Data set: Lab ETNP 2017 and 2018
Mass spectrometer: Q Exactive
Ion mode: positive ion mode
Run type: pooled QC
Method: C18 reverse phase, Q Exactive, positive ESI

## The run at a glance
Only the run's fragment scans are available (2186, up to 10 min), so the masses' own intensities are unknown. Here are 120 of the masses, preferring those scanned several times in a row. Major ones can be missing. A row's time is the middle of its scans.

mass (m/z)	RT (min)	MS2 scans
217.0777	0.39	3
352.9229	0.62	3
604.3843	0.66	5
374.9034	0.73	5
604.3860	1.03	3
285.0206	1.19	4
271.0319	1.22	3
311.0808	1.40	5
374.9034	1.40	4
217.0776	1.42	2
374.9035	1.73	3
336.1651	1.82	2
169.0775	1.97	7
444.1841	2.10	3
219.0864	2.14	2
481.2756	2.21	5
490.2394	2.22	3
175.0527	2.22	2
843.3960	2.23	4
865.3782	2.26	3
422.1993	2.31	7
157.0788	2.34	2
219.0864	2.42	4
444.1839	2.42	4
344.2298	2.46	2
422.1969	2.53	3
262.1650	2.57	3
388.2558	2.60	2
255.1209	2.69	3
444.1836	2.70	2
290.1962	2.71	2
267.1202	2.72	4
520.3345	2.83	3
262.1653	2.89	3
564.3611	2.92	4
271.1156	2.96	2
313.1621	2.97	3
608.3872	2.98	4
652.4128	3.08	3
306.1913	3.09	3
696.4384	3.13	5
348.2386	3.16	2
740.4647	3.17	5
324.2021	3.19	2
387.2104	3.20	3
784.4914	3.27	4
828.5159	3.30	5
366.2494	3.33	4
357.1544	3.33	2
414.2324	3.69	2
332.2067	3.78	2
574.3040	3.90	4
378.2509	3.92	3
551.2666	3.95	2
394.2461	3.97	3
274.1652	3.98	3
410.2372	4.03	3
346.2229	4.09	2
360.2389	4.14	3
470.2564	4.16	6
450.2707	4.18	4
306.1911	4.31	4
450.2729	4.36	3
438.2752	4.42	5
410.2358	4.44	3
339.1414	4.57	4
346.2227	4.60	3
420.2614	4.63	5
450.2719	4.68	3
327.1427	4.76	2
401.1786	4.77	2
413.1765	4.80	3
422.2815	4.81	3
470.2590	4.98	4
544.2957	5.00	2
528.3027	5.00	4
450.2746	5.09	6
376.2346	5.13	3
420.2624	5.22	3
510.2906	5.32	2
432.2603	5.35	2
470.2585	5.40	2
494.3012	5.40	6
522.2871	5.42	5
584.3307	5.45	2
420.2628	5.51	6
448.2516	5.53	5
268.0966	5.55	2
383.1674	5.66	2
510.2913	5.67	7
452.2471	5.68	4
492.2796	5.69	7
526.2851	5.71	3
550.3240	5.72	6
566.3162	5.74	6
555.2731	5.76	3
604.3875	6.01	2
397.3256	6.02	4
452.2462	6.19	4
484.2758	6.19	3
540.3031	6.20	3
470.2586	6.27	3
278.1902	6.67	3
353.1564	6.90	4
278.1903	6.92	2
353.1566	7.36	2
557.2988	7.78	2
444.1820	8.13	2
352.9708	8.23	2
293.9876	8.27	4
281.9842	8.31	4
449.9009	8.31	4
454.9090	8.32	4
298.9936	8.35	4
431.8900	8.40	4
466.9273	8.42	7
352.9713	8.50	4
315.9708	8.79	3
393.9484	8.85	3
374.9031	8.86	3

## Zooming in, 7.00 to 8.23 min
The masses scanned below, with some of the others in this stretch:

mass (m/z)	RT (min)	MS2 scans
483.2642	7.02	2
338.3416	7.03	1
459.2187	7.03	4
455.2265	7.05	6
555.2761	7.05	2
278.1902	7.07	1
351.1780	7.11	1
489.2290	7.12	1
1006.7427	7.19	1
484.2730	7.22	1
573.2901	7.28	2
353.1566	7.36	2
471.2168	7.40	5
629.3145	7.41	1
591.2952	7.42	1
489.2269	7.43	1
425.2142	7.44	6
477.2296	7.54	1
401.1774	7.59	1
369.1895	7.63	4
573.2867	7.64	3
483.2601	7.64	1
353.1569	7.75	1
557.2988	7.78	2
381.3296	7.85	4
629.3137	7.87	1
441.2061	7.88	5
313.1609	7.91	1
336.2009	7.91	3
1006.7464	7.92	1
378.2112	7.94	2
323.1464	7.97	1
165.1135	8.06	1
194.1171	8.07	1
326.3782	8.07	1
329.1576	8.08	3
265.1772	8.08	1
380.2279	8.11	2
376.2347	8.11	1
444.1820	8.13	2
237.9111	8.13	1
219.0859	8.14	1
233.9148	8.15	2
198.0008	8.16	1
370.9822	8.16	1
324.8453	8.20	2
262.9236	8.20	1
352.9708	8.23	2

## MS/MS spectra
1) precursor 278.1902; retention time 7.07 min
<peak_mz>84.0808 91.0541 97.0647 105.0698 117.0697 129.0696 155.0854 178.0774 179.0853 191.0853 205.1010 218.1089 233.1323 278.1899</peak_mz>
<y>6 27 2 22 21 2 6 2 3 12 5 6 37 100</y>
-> [M+H]+ of Amitriptyline (C20H23N); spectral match. CN(C)CCC=C1c2ccccc2CCc2ccccc21.
Fragment ions: 84.0808 C5H10N+; 91.0541 C7H7+ benzyl/tropylium; 105.0698 C8H9+; 117.0697 C9H9+; 129.0696 C10H9+; 155.0854 C12H11+; 179.0853 C14H11+ (C6H13N lost); 191.0853 C15H11+ (C5H13N lost); 205.1010 C16H13+ from *C=C1c2ccccc2CCc2ccccc21; 218.1089 C17H14+•; 233.1323 C18H17+ (C2H7N lost); 278.1899 precursor

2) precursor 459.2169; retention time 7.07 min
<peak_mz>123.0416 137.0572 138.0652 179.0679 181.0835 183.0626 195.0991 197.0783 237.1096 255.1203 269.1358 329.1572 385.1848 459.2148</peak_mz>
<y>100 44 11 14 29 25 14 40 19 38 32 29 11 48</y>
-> Reads as magnesium adduct ion (MgC16H38N3O8Cl+).

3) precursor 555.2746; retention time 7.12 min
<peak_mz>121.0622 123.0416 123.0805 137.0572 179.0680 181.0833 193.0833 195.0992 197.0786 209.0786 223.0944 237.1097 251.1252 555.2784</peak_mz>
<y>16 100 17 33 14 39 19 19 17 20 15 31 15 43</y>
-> No confident formula. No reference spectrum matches.

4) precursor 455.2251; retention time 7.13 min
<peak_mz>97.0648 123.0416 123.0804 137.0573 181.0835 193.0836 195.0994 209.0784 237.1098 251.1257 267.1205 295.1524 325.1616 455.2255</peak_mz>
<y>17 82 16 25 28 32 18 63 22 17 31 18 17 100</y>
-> Likely formula C21H36O9 ([M+Na]+, ion C21H36NaO9+).
Fragment ions: 97.0648 C6H9O+; 137.0573 C6H10NaO2+; 181.0835 C8H14NaO3+; 193.0836 C9H14NaO3+; 195.0994 C9H16NaO3+; 209.0784 C9H14NaO4+; 237.1098 C11H18NaO4+; 251.1257 C12H20NaO4+; 267.1205 C12H20NaO5+; 295.1524 C14H24NaO5+; 325.1616 C15H26NaO6+; 455.2255 precursor

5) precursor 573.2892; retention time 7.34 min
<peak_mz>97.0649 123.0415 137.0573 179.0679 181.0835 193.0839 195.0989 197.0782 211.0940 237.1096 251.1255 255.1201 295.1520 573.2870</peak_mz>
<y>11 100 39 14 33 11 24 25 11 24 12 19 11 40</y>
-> By mass alone: 97.0649 C6H9O+. Formula candidates: C26H46NaO12+ 0.21. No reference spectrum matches.

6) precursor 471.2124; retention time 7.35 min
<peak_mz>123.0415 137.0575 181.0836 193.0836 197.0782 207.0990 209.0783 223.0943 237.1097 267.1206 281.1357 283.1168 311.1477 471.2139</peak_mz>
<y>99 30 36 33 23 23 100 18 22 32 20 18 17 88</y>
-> No confident formula. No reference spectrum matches.

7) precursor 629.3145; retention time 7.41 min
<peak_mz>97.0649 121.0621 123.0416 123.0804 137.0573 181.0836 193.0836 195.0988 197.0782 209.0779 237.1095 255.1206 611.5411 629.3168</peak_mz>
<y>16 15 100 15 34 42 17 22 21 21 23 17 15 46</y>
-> By mass alone: 97.0649 C6H9O+. Formula candidates: C29H50NaO13+ 0.29. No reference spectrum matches.

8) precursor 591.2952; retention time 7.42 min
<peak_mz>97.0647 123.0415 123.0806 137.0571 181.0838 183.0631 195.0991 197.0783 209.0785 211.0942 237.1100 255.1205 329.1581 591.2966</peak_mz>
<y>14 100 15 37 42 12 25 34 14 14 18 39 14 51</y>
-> By mass alone: 97.0647 C6H9O+. Formula candidates: C33H44NaO8+ 0.08. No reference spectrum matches.

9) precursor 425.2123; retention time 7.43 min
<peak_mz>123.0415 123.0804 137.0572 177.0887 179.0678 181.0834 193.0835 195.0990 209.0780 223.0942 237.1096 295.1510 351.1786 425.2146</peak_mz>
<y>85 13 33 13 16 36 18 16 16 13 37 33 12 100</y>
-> Likely formula C20H34O8 ([M+Na]+, ion C20H34NaO8+).
Fragment ions: 137.0572 C6H10NaO2+; 177.0887 C9H14NaO2+; 179.0678 C8H12NaO3+; 181.0834 C8H14NaO3+; 193.0835 C9H14NaO3+; 195.0990 C9H16NaO3+; 209.0780 C9H14NaO4+; 223.0942 C10H16NaO4+; 237.1096 C11H18NaO4+; 295.1510 C14H24NaO5+; 351.1786 C17H28NaO6+ (C3H6O2 lost); 425.2146 precursor

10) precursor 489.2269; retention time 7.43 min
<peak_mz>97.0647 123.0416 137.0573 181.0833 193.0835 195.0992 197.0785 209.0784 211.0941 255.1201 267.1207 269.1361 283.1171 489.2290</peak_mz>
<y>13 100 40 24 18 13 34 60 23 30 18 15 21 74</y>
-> By mass alone: 97.0647 C6H9O+. No confident formula. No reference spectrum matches.

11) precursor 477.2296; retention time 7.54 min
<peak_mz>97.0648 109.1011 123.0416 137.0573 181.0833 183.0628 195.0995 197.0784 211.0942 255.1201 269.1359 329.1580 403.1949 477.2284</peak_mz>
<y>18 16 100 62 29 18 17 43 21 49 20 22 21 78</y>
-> Ion formula probably C20H38NaO11+.
Fragment ions: 97.0648 C6H9O+; 109.1011 C8H13+; 137.0573 C6H10NaO2+; 181.0833 C8H14NaO3+; 183.0628 C7H12NaO4+; 195.0995 C9H16NaO3+; 197.0784 C8H14NaO4+; 211.0942 C9H16NaO4+; 255.1201 C11H20NaO5+; 269.1359 C12H22NaO5+; 329.1580 C14H26NaO7+; 477.2284 precursor

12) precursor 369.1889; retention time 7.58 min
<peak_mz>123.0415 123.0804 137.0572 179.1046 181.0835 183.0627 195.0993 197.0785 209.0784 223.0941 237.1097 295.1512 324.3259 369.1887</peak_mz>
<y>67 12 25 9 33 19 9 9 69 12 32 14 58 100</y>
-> Likely formula C17H30O7 ([M+Na]+, ion C17H30NaO7+).
Fragment ions: 137.0572 C6H10NaO2+; 179.1046 C9H16NaO2+; 181.0835 C8H14NaO3+; 183.0627 C7H12NaO4+; 195.0993 C9H16NaO3+; 197.0785 C8H14NaO4+; 209.0784 C9H14NaO4+; 223.0941 C10H16NaO4+; 237.1097 C11H18NaO4+; 295.1512 C14H24NaO5+ (C3H6O2 lost); 369.1887 precursor

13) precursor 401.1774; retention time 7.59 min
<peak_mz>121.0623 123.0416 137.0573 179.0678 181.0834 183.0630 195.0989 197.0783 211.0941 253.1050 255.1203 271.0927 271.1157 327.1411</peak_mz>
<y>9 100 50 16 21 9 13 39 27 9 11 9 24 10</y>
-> Likely formula C17H30O9 ([M+Na]+, ion C17H30NaO9+).
Fragment ions: 121.0623 C6H10NaO+; 137.0573 C6H10NaO2+; 179.0678 C8H12NaO3+; 181.0834 C8H14NaO3+; 183.0630 C7H12NaO4+; 195.0989 C9H16NaO3+; 197.0783 C8H14NaO4+; 211.0941 C9H16NaO4+; 253.1050 C11H18NaO5+; 255.1203 C11H20NaO5+; 271.1157 C11H20NaO6+; 327.1411 C14H24NaO7+ (C3H6O2 lost)

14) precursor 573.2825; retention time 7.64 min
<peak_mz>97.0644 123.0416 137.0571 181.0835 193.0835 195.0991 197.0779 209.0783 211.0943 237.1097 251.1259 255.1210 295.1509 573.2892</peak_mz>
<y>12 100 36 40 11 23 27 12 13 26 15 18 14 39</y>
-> By mass alone: 97.0644 C6H9O+. Formula candidates: C33H42NaO7+ 0.31. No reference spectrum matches.

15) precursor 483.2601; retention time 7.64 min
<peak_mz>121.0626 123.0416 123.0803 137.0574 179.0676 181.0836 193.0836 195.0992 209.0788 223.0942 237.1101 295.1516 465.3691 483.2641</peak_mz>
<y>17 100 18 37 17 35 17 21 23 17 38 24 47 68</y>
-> No confident formula. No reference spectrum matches.

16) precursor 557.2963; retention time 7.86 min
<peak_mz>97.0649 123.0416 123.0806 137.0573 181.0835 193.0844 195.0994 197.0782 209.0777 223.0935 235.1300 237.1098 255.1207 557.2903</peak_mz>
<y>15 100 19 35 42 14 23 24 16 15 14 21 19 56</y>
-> By mass alone: 97.0649 C6H9O+. No confident formula. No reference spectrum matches.

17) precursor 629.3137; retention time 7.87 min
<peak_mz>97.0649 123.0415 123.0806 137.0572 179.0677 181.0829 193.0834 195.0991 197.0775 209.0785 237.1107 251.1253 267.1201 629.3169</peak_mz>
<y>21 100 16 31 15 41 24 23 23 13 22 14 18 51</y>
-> By mass alone: 97.0649 C6H9O+. No confident formula. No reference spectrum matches.

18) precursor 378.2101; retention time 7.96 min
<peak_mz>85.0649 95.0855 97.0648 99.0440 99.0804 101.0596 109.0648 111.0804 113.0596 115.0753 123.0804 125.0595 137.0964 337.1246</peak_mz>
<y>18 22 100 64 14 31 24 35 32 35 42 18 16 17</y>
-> Formula candidates: C21H32NO3S+ 0.84. Top candidate: [M+H]+ of C21H31NO3S. Assuming C21H32NO3S+: assigned ions: 125.0595 C7H9O2+, 115.0753 C6H11O2+, 113.0596 C6H9O2+, 111.0804 C7H11O+, 109.0648 C7H9O+, 101.0596 C5H9O2+, 99.0804 C6H11O+, 99.0440 C5H7O2+, 97.0648 C6H9O+, 95.0855 C7H11+, 85.0649 C5H9O+. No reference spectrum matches.

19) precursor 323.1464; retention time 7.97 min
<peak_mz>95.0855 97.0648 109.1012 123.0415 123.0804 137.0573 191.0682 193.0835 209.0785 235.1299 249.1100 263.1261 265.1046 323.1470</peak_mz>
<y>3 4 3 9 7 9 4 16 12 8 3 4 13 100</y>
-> Likely formula C15H24O6 ([M+Na]+, ion C15H24NaO6+).
Fragment ions: 95.0855 C7H11+; 97.0648 C6H9O+; 109.1012 C8H13+; 137.0573 C6H10NaO2+; 191.0682 C9H12NaO3+; 193.0835 C9H14NaO3+; 209.0785 C9H14NaO4+; 235.1299 C12H20NaO3+ (C3H4O3 lost); 249.1100 C12H18NaO4+ (C3H6O2 lost); 263.1261 C13H20NaO4+ (C2H4O2 lost); 265.1046 C12H18NaO5+ (C3H6O lost); 323.1470 precursor

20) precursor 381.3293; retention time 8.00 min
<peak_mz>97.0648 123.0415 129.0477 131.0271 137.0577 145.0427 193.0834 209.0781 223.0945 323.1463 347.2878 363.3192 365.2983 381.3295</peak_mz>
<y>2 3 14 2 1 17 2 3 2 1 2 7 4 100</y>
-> Precursor loses H2O to 363.3192. By mass alone: 97.0648 C6H9O+. No confident formula. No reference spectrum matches.

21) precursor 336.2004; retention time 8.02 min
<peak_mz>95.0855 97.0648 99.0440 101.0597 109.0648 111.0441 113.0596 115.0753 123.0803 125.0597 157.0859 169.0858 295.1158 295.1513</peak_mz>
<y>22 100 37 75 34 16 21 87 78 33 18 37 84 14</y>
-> Ion formula probably C15H30NO7+. This ion alone may not settle the call.
Fragment ions: 95.0855 C7H11+; 97.0648 C6H9O+; 99.0440 C5H7O2+; 101.0597 C5H9O2+; 109.0648 C7H9O+; 111.0441 C6H7O2+; 113.0596 C6H9O2+; 115.0753 C6H11O2+; 125.0597 C7H9O2+; 157.0859 C8H13O3+; 169.0858 C9H13O3+

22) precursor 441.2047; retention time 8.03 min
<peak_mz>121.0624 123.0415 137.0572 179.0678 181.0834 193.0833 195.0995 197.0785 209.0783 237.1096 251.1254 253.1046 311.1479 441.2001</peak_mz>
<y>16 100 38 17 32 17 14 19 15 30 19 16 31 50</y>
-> Reads as magnesium adduct ion (MgC17H34N2O8Na+).

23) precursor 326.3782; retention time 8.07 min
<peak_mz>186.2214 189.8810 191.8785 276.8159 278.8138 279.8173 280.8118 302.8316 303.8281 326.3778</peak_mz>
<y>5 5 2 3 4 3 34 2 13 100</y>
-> Ion formula probably C22H48N+.

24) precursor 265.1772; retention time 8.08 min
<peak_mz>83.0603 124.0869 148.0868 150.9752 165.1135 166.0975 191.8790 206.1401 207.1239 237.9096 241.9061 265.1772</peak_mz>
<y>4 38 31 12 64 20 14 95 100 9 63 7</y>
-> By mass alone: 166.0975 C8H12N3O+, 165.1135 C8H13N4+, 148.0868 C8H10N3+, 124.0869 C6H10N3+. Formula candidates: C12H21N6O+ 0.15. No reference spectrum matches.

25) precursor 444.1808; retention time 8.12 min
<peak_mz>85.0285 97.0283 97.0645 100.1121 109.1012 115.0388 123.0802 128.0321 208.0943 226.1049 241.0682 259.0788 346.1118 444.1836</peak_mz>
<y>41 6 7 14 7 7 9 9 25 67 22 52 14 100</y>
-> By mass alone: 115.0388 C5H7O3+, 109.1012 C8H13+, 100.1121 C6H14N+, 97.0645 C6H9O+, 97.0283 C5H5O2+, 85.0285 C4H5O2+. Formula candidates: C19H30N3O7S+ 0.16. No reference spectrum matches.

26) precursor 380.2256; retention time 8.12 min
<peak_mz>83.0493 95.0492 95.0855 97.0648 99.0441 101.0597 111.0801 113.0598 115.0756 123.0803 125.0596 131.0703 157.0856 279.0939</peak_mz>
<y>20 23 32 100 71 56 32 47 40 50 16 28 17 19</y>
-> Best formula C21H33NO3S as [M+H]+; not identified further.
Fragment ions: 83.0493 C5H7O+; 95.0492 C6H7O+; 95.0855 C7H11+; 97.0648 C6H9O+; 99.0441 C5H7O2+; 101.0597 C5H9O2+; 111.0801 C7H11O+; 113.0598 C6H9O2+; 115.0756 C6H11O2+; 125.0596 C7H9O2+; 131.0703 C6H11O3+; 157.0856 C8H13O3+

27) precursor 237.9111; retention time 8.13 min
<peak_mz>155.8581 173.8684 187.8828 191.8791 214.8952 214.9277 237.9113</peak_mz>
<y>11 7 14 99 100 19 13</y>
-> Likely inorganic or metal-containing ion.

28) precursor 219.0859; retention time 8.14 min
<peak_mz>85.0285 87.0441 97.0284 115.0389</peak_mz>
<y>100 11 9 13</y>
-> The ion is C9H15O6+.
Fragment ions: 85.0285 C4H5O2+; 87.0441 C4H7O2+; 97.0284 C5H5O2+; 115.0389 C5H7O3+

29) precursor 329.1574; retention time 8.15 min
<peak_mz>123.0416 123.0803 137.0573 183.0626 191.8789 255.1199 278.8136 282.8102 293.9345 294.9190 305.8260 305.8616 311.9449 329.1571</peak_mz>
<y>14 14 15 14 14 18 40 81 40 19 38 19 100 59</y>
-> Ion formula probably C14H26NaO7+. A better scan would help confirm this. Some main peaks are unassigned, so the spectrum may be mixed.

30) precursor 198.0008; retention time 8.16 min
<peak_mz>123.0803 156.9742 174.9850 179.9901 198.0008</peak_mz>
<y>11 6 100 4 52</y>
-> Likely metal adduct ion.

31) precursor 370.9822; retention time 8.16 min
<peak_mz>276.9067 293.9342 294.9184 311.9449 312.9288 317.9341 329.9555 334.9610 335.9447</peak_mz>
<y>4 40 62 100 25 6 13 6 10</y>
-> Likely inorganic or metal-containing ion.

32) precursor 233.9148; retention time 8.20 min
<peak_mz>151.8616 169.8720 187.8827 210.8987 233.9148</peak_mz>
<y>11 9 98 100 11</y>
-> Likely inorganic or metal-containing ion.

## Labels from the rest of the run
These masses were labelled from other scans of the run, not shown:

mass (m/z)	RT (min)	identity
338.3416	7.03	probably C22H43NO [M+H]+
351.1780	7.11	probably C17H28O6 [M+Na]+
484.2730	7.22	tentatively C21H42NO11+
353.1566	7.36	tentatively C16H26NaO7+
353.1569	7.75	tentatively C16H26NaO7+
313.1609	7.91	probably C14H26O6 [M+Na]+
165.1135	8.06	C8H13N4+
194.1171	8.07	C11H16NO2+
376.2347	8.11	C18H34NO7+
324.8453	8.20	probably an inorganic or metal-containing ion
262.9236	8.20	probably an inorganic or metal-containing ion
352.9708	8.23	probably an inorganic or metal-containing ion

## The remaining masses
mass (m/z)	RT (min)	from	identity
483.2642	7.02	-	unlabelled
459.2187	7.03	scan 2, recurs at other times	probably a magnesium adduct ion (perhaps background, or a peak's tail)
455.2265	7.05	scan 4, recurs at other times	probably C21H36O9 [M+Na]+ (perhaps background, or a peak's tail)
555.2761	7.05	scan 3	unlabelled
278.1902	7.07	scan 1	putatively Amitriptyline, C20H23N [M+H]+
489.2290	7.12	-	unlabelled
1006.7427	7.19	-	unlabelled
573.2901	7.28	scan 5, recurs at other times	unlabelled (perhaps background, or a peak's tail)
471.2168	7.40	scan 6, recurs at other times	unlabelled (perhaps background, or a peak's tail)
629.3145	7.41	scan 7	unlabelled
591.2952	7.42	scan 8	unlabelled
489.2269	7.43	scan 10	unlabelled
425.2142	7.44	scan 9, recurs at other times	probably C20H34O8 [M+Na]+ (perhaps background, or a peak's tail)
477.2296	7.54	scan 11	tentatively C20H38NaO11+
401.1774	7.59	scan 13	probably C17H30O9 [M+Na]+
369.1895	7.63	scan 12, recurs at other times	probably C17H30O7 [M+Na]+ (perhaps background, or a peak's tail)
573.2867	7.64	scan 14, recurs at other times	unlabelled (perhaps background, or a peak's tail)
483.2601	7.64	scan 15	unlabelled
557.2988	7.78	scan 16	unlabelled
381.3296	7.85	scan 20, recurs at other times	unlabelled (perhaps background, or a peak's tail)
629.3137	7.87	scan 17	unlabelled
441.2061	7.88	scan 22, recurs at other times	probably a magnesium adduct ion (perhaps background, or a peak's tail)
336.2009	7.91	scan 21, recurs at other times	tentatively C15H30NO7+ (perhaps background, or a peak's tail)
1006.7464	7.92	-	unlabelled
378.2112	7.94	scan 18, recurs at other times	unlabelled (perhaps background, or a peak's tail)
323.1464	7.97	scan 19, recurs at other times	probably C15H24O6 [M+Na]+ (perhaps background, or a peak's tail)
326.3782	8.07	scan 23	tentatively C22H48N+
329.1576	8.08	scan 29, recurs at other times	tentatively C14H26NaO7+ (the spectrum may be mixed) (perhaps background, or a peak's tail)
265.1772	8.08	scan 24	unlabelled
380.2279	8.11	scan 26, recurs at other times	probably C21H33NO3S [M+H]+ (perhaps background, or a peak's tail)
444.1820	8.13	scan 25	unlabelled
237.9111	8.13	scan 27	probably an inorganic or metal-containing ion
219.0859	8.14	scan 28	C9H15O6+
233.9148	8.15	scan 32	probably an inorganic or metal-containing ion
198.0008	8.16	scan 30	probably a metal adduct ion
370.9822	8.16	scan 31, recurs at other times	probably an inorganic or metal-containing ion (perhaps background, or a peak's tail)